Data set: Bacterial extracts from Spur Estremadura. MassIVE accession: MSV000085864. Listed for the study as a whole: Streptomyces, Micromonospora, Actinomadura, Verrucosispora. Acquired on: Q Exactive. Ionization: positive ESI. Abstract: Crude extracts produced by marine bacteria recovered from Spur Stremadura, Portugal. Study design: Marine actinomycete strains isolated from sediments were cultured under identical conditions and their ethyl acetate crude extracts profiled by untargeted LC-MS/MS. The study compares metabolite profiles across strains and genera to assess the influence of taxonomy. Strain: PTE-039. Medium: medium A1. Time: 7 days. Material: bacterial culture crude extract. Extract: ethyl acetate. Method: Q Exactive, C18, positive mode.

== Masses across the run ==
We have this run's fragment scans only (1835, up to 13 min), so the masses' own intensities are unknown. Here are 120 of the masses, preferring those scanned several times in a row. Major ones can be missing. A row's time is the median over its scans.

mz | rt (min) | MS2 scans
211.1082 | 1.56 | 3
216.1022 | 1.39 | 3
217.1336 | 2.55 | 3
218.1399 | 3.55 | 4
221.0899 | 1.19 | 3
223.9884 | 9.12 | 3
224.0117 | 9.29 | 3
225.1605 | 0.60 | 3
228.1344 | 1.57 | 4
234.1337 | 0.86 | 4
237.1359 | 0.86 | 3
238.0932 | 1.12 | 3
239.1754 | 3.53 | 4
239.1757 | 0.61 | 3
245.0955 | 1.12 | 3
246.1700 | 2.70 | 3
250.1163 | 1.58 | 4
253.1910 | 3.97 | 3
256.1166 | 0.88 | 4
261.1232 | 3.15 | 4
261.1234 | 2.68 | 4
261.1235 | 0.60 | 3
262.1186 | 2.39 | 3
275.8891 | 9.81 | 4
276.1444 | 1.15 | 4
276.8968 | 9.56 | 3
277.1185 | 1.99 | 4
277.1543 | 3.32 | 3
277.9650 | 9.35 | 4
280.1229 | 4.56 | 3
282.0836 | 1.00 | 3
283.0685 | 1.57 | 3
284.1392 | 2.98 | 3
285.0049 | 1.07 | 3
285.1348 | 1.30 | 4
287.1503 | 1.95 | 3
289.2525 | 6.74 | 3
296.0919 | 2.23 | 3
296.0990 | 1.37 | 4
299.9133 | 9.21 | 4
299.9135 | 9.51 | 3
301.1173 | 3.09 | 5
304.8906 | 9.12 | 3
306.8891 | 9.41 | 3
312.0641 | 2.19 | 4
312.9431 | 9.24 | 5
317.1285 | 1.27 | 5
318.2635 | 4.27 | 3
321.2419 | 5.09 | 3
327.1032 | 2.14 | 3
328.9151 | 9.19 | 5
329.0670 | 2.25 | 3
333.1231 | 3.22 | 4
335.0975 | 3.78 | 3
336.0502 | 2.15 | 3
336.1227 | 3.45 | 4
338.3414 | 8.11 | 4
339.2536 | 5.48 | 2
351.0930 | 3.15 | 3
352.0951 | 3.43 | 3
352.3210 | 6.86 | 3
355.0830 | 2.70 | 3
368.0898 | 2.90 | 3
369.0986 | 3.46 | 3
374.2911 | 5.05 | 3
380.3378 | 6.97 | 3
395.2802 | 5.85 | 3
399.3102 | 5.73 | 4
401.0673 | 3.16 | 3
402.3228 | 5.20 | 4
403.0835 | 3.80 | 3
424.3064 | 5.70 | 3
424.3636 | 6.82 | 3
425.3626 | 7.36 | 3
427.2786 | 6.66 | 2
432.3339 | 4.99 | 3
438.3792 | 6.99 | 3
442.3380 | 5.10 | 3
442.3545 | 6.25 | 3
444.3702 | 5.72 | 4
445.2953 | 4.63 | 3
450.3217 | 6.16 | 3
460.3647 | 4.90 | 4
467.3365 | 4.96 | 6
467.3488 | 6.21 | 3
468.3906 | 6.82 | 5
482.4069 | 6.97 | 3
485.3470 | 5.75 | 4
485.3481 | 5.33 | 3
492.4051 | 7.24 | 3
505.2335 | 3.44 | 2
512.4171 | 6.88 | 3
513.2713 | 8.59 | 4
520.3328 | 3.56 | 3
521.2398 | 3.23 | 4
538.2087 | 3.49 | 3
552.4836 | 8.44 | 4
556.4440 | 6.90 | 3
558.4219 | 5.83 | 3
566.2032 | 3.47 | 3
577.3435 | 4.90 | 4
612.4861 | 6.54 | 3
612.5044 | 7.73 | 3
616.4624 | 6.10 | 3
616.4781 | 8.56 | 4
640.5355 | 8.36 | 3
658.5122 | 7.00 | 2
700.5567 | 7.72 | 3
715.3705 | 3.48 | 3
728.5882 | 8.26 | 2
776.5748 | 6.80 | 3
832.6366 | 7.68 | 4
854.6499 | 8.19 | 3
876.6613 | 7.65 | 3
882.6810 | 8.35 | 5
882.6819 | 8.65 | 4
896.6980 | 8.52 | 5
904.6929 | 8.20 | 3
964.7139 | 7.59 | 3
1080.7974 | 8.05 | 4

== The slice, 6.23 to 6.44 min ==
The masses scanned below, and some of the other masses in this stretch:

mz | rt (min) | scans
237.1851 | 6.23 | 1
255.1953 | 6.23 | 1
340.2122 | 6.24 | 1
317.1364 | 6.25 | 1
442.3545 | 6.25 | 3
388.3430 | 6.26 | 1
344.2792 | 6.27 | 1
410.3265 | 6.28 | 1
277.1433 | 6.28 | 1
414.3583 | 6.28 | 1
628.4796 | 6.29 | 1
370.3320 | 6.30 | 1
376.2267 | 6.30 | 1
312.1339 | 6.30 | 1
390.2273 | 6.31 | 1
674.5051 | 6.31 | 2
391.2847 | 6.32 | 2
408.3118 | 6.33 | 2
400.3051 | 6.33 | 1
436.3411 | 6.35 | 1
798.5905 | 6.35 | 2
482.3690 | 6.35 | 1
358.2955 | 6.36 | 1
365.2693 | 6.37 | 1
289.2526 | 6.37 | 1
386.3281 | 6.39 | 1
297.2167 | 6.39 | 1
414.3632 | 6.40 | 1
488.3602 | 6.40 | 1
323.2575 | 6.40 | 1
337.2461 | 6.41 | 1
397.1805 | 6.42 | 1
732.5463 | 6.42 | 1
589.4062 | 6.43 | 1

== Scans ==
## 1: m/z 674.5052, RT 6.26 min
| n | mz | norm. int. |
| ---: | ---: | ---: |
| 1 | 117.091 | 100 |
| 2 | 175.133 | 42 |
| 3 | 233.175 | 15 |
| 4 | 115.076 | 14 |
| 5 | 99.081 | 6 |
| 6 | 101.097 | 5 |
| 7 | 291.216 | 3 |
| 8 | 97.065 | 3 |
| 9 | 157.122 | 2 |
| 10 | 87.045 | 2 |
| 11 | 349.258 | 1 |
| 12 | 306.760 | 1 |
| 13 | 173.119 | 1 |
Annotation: [M+NH4]+ of C33H68O12, probably PPG (11), CC(O)COC(C)COC(C)COC(C)COC(C)COC(C)COC(C)COC(C)COC(C)COC(C)COC(C)CO. Confidence 0.71. Class: Organooxygen compounds.
Annotated peaks: 99.081: C6H11O+ | 101.097: C6H13O+ | 115.076: C6H11O2+ | 117.091: C6H13O2+ | 175.133: C9H19O3+ | 233.175: C12H25O4+
Ranked candidates for C33H68O12 [M+NH4]+: 71% PPG (11), CC(O)COC(C)COC(C)COC(C)COC(C)COC(C)COC(C)COC(C)COC(C)COC(C)COC(C)CO | 29% not listed

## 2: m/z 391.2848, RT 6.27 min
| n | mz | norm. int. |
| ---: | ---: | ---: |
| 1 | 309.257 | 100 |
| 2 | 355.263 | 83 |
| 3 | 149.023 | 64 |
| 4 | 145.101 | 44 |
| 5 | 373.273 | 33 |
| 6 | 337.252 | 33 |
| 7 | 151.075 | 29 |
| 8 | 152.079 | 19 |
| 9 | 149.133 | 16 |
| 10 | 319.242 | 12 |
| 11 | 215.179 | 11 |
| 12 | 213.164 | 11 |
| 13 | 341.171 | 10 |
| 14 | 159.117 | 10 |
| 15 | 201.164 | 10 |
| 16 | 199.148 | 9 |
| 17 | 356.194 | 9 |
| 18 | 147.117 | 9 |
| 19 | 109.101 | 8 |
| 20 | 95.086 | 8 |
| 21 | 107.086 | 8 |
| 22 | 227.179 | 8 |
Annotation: [M+H]+ of 12-Ketolithocholic acid (C24H38O4); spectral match. CC(CCC(=O)O)C1CCC2C3CCC4CC(O)CCC4(C)C3CC(=O)C12C. (Lipids and lipid-like molecules / Steroids and steroid derivatives).
Annotated peaks: 95.086: C7H11+ | 107.086: C8H11+ | 109.101: C8H13+ | 145.101: C11H13+ | 147.117: C11H15+ | 149.023: C8H5O3+ | 149.133: C11H17+ | 159.117: C12H15+ | 199.148: C15H19+ | 201.164: C15H21+ | 213.164: C16H21+ | 215.179: C16H23+ | 227.179: C17H23+ | 309.257: C23H33+ | 319.242: C24H31+ | 337.252: C24H33O+ loss of 3 H2O | 355.263: C24H35O2+ loss of 2 H2O | 373.273: C24H37O3+ loss of H2O

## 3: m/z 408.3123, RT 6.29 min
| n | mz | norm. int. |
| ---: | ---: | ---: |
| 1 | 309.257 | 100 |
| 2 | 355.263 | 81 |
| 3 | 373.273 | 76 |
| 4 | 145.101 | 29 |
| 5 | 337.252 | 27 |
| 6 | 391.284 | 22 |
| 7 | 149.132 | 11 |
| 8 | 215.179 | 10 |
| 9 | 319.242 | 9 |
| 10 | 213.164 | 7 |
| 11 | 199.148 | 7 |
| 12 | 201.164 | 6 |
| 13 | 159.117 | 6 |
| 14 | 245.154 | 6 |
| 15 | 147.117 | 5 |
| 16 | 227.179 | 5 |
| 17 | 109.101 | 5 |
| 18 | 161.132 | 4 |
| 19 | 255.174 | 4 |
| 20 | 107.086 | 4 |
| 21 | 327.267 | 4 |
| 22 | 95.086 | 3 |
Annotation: Elutes with scan 2, and the two masses fit one molecule, C24H38O4, as [M+H]+ there and [M+NH4]+ here. Formula C24H38O4, ion [M+NH4]+. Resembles 12-Ketolithocholic acid (OC1CCC2(C)C(CCC3C2CC(=O)C2(C)C(C(C)CCC(=O)O)CCC32)C1) but not peak for peak; possibly an isomer. (Lipids and lipid-like molecules / Steroids and steroid derivatives).
Annotated peaks: 95.086: C7H11+ | 107.086: C8H11+ | 109.101: C8H13+ | 145.101: C11H13+ | 147.117: C11H15+ | 149.132: C11H17+ | 159.117: C12H15+ | 161.132: C12H17+ | 199.148: C15H19+ | 201.164: C15H21+ | 213.164: C16H21+ | 215.179: C16H23+ | 309.257: C23H33+ | 337.252: C24H33O+ | 355.263: C24H35O2+ loss of 2 H2O + NH3 | 373.273: C24H37O3+ loss of H2O + NH3 | 391.284: C24H39O4+ loss of NH3

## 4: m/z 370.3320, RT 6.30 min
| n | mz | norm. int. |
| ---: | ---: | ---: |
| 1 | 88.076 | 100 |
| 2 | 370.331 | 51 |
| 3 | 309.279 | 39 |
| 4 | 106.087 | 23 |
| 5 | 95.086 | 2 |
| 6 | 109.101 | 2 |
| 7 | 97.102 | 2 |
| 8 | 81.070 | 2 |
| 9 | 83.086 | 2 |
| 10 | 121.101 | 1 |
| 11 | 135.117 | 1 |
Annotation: [M+H]+ of FA 18:1 amide of diethanolamine, C22H43NO3. Confidence 0.97.
Annotated peaks: 88.076: C4H10NO+ | 106.087: C4H12NO2+ | 309.279: C20H37O2+ loss of C2H7NO | 370.331: C22H44NO3+ precursor

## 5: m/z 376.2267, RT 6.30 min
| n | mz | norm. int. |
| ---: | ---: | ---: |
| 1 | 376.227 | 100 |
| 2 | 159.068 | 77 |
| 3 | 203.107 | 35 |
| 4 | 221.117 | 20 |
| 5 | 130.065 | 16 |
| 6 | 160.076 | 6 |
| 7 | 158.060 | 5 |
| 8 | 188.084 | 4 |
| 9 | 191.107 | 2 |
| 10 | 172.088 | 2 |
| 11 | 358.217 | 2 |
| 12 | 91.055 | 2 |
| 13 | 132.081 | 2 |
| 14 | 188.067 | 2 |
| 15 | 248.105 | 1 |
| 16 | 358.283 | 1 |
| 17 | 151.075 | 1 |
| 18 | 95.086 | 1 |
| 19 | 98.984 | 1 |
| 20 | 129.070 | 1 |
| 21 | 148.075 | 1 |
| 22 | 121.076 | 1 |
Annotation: Ion C25H30NO2+, likely [M+H]+ of C25H29NO2; structure open. Confidence 0.72.
Annotated peaks: 130.065: C9H8N+ | 158.060: C10H8NO+ | 159.068: C10H9NO+• | 160.076: C10H10NO+ | 203.107: C13H15O2+ | 376.227: C25H30NO2+ precursor

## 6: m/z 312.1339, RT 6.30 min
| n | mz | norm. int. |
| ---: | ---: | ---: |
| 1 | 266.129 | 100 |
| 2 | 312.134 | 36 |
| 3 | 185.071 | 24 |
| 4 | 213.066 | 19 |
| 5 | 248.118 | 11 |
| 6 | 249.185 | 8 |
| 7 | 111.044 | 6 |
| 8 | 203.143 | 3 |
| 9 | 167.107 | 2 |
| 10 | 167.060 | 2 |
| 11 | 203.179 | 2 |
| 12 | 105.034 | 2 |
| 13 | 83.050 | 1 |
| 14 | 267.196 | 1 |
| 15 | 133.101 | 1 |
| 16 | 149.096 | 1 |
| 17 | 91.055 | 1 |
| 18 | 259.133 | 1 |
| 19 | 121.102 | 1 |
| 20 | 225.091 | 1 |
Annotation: Ion C17H18N3O3+, likely [M+H]+ of C17H17N3O3; structure open. Confidence 0.99.
Annotated peaks: 111.044: C6H7O2+ | 185.071: C11H9N2O+ | 213.066: C12H9N2O2+ loss of C5H9NO | 248.118: C16H14N3+ loss of CH2O2 + H2O | 266.129: C16H16N3O+ loss of CH2O2 | 312.134: C17H18N3O3+ precursor
Ranked candidates for C17H17N3O3 [M+H]+: 31% CC(C)C(NC(=O)c1cc2c(cn1)[nH]c1ccccc12)C(=O)O | 9% CC(C)C(NC(=O)c1nccc2c1[nH]c1ccccc12)C(=O)O (in silico) | 60% not listed

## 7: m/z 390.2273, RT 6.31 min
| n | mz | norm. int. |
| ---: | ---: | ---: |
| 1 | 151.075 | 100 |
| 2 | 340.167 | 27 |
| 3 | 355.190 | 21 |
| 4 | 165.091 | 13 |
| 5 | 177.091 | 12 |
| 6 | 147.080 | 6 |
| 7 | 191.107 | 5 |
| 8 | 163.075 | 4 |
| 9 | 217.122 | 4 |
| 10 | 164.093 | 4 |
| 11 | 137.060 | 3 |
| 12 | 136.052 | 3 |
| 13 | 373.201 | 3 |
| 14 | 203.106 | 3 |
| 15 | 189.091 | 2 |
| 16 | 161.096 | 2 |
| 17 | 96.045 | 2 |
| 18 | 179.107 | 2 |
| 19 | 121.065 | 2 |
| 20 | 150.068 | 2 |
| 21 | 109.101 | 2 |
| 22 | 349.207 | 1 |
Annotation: Composition C22H32NO5+; not identified further. Confidence 1.00.
Annotated peaks: 147.080: C10H11O+ | 151.075: C9H11O2+ | 163.075: C10H11O2+ | 165.091: C10H13O2+ | 177.091: C11H13O2+ | 191.107: C12H15O2+ | 340.167: C21H24O4+• | 355.190: C22H27O4+ loss of H2O + NH3

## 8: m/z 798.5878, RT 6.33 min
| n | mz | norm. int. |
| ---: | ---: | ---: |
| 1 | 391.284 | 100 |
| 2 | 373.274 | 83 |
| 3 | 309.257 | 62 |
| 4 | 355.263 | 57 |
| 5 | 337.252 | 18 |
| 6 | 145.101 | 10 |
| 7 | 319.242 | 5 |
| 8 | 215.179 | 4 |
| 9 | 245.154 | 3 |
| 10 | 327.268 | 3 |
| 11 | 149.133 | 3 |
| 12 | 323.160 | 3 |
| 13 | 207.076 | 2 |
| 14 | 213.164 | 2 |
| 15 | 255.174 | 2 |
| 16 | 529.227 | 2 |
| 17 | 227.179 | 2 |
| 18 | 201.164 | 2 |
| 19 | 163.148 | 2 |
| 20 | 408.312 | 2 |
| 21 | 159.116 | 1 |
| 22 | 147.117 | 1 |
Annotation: Comes out with scan 2, and the two masses fit one molecule, C24H38O4, as [M+H]+ there and [2M+NH4]+ here. [2M+NH4]+ of C24H38O4; probably 12-Ketolithocholic acid, CC(CCC(=O)O)C1CCC2C3CCC4CC(O)CCC4(C)C3CC(=O)C12C or a near isomer. Confidence 0.78. Class: Steroids and steroid derivatives. Another ion of the same compound would help confirm this.
Annotated peaks: 145.101: C11H13+ | 309.257: C23H33+ | 319.242: C24H31+ | 337.252: C24H33O+ | 355.263: C24H35O2+ | 373.274: C24H37O3+ | 391.284: C24H39O4+

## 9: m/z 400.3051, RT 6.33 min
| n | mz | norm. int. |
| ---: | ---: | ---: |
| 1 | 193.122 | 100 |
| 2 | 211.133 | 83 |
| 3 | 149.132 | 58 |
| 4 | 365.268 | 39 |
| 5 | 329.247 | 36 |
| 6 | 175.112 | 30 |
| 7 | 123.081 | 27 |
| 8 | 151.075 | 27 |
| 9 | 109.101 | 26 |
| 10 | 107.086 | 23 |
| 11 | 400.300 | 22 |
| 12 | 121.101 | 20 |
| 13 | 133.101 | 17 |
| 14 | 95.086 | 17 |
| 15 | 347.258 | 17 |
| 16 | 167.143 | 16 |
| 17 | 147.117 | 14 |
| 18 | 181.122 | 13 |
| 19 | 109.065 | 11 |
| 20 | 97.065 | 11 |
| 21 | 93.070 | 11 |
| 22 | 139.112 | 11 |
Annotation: Best ion formula, uncertain: C22H42NO5+. A better scan would help confirm this. Confidence 0.70.
Annotated peaks: 93.070: C7H9+ | 95.086: C7H11+ | 97.065: C6H9O+ | 107.086: C8H11+ | 109.065: C7H9O+ | 109.101: C8H13+ | 121.101: C9H13+ | 123.081: C8H11O+ | 133.101: C10H13+ | 139.112: C9H15O+ | 147.117: C11H15+ | 149.132: C11H17+ | 151.075: C9H11O2+ | 167.143: C11H19O+ | 175.112: C12H15O+ | 181.122: C11H17O2+ | 193.122: C12H17O2+ | 211.133: C12H19O3+ | 329.247: C22H33O2+ | 347.258: C22H35O3+ loss of 2 H2O + NH3 | 365.268: C22H37O4+ loss of H2O + NH3

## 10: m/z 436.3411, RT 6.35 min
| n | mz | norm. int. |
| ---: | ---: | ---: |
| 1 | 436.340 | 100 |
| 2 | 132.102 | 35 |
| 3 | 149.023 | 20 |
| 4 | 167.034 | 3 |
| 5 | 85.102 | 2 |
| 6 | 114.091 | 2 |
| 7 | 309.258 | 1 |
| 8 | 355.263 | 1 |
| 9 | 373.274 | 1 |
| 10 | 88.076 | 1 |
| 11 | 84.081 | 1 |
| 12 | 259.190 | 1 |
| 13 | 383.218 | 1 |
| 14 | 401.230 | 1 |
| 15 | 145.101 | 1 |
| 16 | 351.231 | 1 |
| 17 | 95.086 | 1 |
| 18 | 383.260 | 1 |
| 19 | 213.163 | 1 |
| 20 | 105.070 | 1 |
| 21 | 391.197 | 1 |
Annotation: Best ion formula, uncertain: C26H46NO4+. A better scan would help confirm this. Confidence 0.85.
Annotated peaks: 85.102: C6H13+ | 149.023: C8H5O3+ | 167.034: C8H7O4+ | 309.258: C23H33+ | 436.340: C26H46NO4+ precursor

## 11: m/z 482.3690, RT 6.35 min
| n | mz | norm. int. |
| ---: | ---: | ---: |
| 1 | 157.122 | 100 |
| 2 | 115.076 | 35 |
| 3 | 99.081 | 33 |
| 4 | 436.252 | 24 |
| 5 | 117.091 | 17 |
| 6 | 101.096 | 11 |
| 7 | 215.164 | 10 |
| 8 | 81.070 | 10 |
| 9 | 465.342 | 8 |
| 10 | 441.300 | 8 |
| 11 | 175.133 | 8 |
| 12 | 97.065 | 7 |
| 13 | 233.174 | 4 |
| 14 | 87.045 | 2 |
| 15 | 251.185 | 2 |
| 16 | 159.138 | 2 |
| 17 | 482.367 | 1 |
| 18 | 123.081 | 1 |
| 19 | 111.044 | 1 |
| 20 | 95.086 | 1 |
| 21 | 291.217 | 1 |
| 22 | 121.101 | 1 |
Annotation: Ion C24H52NO8+, likely [M+NH4]+ of C24H48O8; structure open. Confidence 0.98.
Annotated peaks: 81.070: C6H9+ | 97.065: C6H9O+ | 99.081: C6H11O+ | 101.096: C6H13O+ | 115.076: C6H11O2+ | 117.091: C6H13O2+ | 157.122: C9H17O2+ | 175.133: C9H19O3+ | 215.164: C12H23O3+ | 465.342: C24H49O8+ loss of NH3 | 482.367: C24H52NO8+ precursor
Ranked candidates for C24H48O8 [M+NH4]+: 16% C=CCOCC(C)OCC(C)OCC(C)OCC(C)OCC(C)OCC(C)OCC(C)O (in silico) | 5% 1,5,9,13,17,21,25,29-octaoxacyclodotriacontane, C1COCCCOCCCOCCCOCCCOCCCOCCCOCCCOC1 | 5% CCC(C)(C)C(=O)OCCCOCCCOCCCOCCCOCCCOCCCO | 74% not listed

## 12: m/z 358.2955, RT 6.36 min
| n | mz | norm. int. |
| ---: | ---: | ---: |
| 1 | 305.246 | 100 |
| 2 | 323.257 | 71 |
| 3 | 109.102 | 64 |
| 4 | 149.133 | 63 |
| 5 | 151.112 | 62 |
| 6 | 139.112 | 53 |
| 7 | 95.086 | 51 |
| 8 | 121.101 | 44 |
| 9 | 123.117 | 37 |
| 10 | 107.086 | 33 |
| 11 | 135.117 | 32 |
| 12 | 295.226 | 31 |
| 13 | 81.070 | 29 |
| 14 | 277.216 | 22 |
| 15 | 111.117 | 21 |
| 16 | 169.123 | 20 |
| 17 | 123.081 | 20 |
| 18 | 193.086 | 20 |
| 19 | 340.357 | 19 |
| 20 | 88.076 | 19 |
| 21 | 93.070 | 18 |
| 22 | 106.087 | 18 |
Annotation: Composition C20H40NO4+; not identified further. Confidence 0.96.
Annotated peaks: 81.070: C6H9+ | 93.070: C7H9+ | 95.086: C7H11+ | 107.086: C8H11+ | 109.102: C8H13+ | 111.117: C8H15+ | 121.101: C9H13+ | 123.081: C8H11O+ | 123.117: C9H15+ | 135.117: C10H15+ | 139.112: C9H15O+ | 149.133: C11H17+ | 151.112: C10H15O+ | 169.123: C10H17O2+ | 277.216: C18H29O2+ | 295.226: C18H31O3+ | 305.246: C20H33O2+ loss of 2 H2O + NH3 | 323.257: C20H35O3+ loss of H2O + NH3

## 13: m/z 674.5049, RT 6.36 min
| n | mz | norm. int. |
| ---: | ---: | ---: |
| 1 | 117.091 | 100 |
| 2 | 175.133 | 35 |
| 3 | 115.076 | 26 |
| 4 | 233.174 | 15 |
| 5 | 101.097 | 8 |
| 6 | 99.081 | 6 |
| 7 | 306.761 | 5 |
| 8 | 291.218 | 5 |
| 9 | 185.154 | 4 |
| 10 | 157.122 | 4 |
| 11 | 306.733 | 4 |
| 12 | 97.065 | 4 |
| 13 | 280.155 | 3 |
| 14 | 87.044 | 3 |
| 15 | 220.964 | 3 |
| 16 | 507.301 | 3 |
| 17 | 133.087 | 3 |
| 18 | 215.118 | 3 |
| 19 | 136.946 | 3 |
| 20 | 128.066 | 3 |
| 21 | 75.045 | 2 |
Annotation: [M+NH4]+ of C33H68O12, probably PPG (11), CC(O)COC(C)COC(C)COC(C)COC(C)COC(C)COC(C)COC(C)COC(C)COC(C)COC(C)CO. Confidence 0.70. Class: Organooxygen compounds.
Annotated peaks: 99.081: C6H11O+ | 101.097: C6H13O+ | 115.076: C6H11O2+ | 117.091: C6H13O2+ | 157.122: C9H17O2+ | 175.133: C9H19O3+ | 185.154: C11H21O2+ | 291.218: C15H31O5+
Ranked candidates for C33H68O12 [M+NH4]+: 70% PPG (11), CC(O)COC(C)COC(C)COC(C)COC(C)COC(C)COC(C)COC(C)COC(C)COC(C)COC(C)CO | 30% not listed

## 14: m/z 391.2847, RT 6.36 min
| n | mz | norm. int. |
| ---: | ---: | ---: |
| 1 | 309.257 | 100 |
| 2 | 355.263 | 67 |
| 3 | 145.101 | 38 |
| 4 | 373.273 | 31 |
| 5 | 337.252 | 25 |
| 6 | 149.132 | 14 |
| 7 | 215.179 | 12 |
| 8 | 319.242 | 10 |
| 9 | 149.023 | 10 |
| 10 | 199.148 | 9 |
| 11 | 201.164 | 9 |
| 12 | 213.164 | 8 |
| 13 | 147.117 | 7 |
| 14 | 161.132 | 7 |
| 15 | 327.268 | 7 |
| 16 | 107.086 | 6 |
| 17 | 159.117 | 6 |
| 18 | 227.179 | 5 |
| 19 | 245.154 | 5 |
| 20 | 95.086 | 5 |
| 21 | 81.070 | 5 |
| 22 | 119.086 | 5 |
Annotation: Neutral formula C24H38O4 ([M+H]+); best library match 12-Ketolithocholic acid, SMILES CC(CCC(=O)O)C1CCC2C3CCC4CC(O)CCC4(C)C3CC(=O)C12C. (Steroids and steroid derivatives).
Annotated peaks: 81.070: C6H9+ | 95.086: C7H11+ | 107.086: C8H11+ | 119.086: C9H11+ | 145.101: C11H13+ | 147.117: C11H15+ | 149.132: C11H17+ | 159.117: C12H15+ | 161.132: C12H17+ | 199.148: C15H19+ | 201.164: C15H21+ | 213.164: C16H21+ | 215.179: C16H23+ | 227.179: C17H23+ | 245.154: C16H21O2+ | 309.257: C23H33+ | 319.242: C24H31+ | 327.268: C23H35O+ loss of CH2O2 + H2O | 337.252: C24H33O+ loss of 3 H2O | 355.263: C24H35O2+ loss of 2 H2O | 373.273: C24H37O3+ loss of H2O

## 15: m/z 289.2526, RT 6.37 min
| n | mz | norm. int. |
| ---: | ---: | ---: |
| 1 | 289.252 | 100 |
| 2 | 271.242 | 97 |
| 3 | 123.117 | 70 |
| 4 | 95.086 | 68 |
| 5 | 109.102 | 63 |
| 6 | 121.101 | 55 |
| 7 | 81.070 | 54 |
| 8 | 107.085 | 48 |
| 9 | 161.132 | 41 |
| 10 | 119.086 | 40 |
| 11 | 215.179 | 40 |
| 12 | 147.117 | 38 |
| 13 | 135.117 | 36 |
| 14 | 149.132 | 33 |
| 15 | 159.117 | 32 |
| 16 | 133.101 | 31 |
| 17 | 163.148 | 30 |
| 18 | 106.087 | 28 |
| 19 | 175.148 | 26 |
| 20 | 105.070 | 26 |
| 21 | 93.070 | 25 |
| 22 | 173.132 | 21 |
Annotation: Composition C20H33O+; not identified further. Confidence 1.00.
Annotated peaks: 81.070: C6H9+ | 93.070: C7H9+ | 95.086: C7H11+ | 105.070: C8H9+ | 107.085: C8H11+ | 109.102: C8H13+ | 119.086: C9H11+ | 121.101: C9H13+ | 123.117: C9H15+ | 133.101: C10H13+ | 135.117: C10H15+ | 147.117: C11H15+ | 149.132: C11H17+ | 159.117: C12H15+ | 161.132: C12H17+ | 163.148: C12H19+ | 173.132: C13H17+ | 175.148: C13H19+ | 215.179: C16H23+ loss of C4H10O | 271.242: C20H31+ loss of H2O | 289.252: C20H33O+ precursor

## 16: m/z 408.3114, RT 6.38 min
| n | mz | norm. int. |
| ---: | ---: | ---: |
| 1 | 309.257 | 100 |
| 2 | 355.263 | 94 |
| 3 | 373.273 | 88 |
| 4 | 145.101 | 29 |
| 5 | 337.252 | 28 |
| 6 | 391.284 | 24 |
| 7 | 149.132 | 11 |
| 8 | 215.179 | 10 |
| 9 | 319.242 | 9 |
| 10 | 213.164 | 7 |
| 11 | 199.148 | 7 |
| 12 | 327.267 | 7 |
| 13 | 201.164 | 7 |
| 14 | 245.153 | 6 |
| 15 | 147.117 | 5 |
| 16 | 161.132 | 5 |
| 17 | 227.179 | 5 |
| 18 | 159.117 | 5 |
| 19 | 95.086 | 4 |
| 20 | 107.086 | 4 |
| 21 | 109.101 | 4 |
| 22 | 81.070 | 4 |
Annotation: Elutes with scan 2, and the two masses fit one molecule, C24H38O4, as [M+H]+ there and [M+NH4]+ here. Formula C24H38O4, ion [M+NH4]+. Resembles 12-Ketolithocholic acid (C(CC(C)C1CCC2C3CCC4CC(O)CCC4(C)C3CC(=O)C12C)C(=O)O) but not peak for peak; possibly an isomer. Class: Lipids and lipid-like molecules / Steroids and steroid derivatives.
Annotated peaks: 81.070: C6H9+ | 95.086: C7H11+ | 107.086: C8H11+ | 109.101: C8H13+ | 145.101: C11H13+ | 147.117: C11H15+ | 149.132: C11H17+ | 159.117: C12H15+ | 161.132: C12H17+ | 199.148: C15H19+ | 201.164: C15H21+ | 213.164: C16H21+ | 215.179: C16H23+ | 309.257: C23H33+ | 337.252: C24H33O+ | 355.263: C24H35O2+ loss of 2 H2O + NH3 | 373.273: C24H37O3+ loss of H2O + NH3 | 391.284: C24H39O4+ loss of NH3

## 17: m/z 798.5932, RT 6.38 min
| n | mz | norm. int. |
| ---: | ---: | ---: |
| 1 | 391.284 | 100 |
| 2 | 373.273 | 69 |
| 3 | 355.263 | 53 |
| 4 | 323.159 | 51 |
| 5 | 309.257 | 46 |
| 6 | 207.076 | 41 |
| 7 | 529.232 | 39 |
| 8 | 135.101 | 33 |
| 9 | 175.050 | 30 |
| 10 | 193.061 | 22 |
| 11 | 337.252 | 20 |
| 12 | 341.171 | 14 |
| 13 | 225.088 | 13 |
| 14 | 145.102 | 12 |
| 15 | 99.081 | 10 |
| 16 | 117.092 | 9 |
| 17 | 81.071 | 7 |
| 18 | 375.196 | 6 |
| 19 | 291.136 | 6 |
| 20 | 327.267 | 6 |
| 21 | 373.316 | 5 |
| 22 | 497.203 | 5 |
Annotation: Appears at about the same time as scan 2, and together they fit one molecule, C24H38O4, as [M+H]+ there and [2M+NH4]+ here. Without that clue: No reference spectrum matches. No confident formula. By mass alone: 145.102 C11H13+, 135.101 C6H15O3+, 117.092 C6H13O2+, 99.081 C6H11O+, 81.071 C6H9+.

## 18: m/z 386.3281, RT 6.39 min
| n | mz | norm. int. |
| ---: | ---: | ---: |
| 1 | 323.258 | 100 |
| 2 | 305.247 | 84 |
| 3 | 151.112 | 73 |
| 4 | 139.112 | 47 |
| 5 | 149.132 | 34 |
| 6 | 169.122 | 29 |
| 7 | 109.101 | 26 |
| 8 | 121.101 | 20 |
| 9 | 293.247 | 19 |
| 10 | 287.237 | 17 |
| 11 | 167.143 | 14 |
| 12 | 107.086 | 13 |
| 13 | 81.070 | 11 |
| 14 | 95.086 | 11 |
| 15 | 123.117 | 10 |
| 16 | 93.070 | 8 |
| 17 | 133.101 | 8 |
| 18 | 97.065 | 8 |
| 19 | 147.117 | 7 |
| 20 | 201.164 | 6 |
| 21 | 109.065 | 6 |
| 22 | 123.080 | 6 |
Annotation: Best ion formula, uncertain: C22H44NO4+. Confidence 0.56.
Annotated peaks: 81.070: C6H9+ | 93.070: C7H9+ | 95.086: C7H11+ | 97.065: C6H9O+ | 107.086: C8H11+ | 109.065: C7H9O+ | 109.101: C8H13+ | 121.101: C9H13+ | 123.080: C8H11O+ | 123.117: C9H15+ | 133.101: C10H13+ | 139.112: C9H15O+ | 147.117: C11H15+ | 149.132: C11H17+ | 151.112: C10H15O+ | 167.143: C11H19O+ | 169.122: C10H17O2+ | 201.164: C15H21+ | 287.237: C20H31O+ | 293.247: C19H33O2+ | 305.247: C20H33O2+ | 323.258: C20H35O3+

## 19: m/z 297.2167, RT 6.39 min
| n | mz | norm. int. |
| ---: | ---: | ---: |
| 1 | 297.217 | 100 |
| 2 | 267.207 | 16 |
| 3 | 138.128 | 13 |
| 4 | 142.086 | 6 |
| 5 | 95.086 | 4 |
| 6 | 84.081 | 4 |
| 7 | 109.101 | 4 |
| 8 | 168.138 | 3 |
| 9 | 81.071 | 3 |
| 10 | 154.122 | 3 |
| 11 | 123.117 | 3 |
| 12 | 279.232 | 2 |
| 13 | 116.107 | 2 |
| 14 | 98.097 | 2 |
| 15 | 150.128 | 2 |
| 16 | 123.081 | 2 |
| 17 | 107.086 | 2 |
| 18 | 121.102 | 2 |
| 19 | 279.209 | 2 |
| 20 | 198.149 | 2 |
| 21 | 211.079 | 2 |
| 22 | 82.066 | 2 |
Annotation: Composition C16H29N2O3+; not identified further. Confidence 0.95.
Annotated peaks: 81.071: C6H9+ | 82.066: C5H8N+ | 84.081: C5H10N+ | 95.086: C7H11+ | 98.097: C6H12N+ | 107.086: C8H11+ | 109.101: C8H13+ | 116.107: C6H14NO+ | 121.102: C9H13+ | 123.081: C8H11O+ | 123.117: C9H15+ | 138.128: C9H16N+ | 142.086: C7H12NO2+ | 150.128: C10H16N+ | 154.122: C9H16NO+ | 168.138: C10H18NO+ | 198.149: C11H20NO2+ loss of C5H9NO | 267.207: C15H27N2O2+ loss of CH2O | 297.217: C16H29N2O3+ precursor

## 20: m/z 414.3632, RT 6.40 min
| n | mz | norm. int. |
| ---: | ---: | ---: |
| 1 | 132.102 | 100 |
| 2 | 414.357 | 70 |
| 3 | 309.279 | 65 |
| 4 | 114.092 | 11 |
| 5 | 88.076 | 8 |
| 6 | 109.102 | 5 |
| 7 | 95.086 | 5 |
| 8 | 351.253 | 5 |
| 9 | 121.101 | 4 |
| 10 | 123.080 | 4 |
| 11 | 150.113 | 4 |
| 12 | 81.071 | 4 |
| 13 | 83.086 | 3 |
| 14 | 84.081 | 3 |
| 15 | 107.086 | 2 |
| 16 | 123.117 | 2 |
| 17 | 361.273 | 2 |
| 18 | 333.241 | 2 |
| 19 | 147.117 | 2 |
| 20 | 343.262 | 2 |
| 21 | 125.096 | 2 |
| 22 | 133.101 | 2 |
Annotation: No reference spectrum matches. No confident formula. By mass alone: 132.102 C6H14NO2+, 114.092 C6H12NO+, 109.102 C8H13+, 88.076 C4H10NO+.

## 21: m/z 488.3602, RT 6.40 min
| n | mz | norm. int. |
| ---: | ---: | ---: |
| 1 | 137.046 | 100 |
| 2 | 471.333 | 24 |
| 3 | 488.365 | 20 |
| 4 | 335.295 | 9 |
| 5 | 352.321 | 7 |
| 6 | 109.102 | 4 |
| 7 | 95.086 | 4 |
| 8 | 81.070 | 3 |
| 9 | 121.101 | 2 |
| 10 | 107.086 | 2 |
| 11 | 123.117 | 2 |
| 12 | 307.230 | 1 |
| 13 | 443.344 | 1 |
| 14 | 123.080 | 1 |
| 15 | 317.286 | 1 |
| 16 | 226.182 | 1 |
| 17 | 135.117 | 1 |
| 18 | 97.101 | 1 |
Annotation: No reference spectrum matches. No confident formula. Precursor loses NH3 to 471.333. By mass alone: 137.046 C5H5N4O+.

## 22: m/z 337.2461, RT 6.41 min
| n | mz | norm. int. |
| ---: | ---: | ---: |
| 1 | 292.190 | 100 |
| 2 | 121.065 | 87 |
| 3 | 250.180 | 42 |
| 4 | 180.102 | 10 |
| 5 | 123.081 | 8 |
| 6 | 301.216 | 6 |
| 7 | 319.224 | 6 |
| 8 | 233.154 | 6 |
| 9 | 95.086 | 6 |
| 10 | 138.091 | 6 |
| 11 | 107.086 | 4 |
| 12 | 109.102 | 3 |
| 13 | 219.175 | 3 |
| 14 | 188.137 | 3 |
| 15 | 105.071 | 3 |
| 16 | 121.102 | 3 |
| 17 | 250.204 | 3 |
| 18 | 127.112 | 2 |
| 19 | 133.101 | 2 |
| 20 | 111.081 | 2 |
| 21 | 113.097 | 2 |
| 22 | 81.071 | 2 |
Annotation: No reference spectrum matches. No confident formula. By mass alone: 123.081 C8H11O+, 121.065 C8H9O+, 95.086 C7H11+.

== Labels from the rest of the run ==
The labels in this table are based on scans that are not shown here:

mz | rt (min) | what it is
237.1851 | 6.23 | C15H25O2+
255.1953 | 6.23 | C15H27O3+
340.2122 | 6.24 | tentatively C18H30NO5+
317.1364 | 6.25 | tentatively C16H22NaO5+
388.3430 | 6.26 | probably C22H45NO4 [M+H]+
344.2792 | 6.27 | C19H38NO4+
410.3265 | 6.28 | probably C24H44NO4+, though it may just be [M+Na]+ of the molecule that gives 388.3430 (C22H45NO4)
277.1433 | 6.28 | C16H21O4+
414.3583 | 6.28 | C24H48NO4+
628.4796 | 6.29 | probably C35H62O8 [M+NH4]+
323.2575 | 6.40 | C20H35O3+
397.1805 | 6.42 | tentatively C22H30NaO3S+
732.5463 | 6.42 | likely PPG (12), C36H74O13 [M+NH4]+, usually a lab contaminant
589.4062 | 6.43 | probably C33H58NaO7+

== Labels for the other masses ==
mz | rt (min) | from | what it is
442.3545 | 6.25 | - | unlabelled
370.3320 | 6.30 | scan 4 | FA 18:1 amide of diethanolamine, C22H43NO3 [M+H]+, usually a lab contaminant
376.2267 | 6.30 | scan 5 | probably C25H29NO2 [M+H]+
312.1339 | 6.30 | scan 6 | probably C17H17N3O3 [M+H]+
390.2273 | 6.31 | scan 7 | C22H32NO5+
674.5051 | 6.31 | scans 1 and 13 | likely PPG (11), C33H68O12 [M+NH4]+, usually a lab contaminant
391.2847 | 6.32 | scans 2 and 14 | putatively 12-Ketolithocholic acid, C24H38O4 [M+H]+
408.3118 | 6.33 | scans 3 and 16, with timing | probably [M+NH4]+ of the molecule that gives 391.2847 (putatively 12-Ketolithocholic acid)
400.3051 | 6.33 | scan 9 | tentatively C22H42NO5+
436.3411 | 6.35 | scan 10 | tentatively C26H46NO4+
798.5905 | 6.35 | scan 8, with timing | probably [2M+NH4]+ of the molecule that gives 391.2847 (putatively 12-Ketolithocholic acid)
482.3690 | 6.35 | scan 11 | probably C24H48O8 [M+NH4]+
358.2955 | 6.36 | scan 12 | C20H40NO4+
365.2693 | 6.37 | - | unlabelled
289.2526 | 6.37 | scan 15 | C20H33O+
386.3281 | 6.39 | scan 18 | tentatively C22H44NO4+
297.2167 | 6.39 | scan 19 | C16H29N2O3+
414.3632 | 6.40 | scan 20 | unlabelled
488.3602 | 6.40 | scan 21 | unlabelled
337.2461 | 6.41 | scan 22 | unlabelled

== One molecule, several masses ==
- At 6.32 min, 3 masses probably come from one molecule, putatively 12-Ketolithocholic acid (C24H38O4): 391.2847 [M+H]+, 408.3118 [M+NH4]+ and 798.5905 [2M+NH4]+.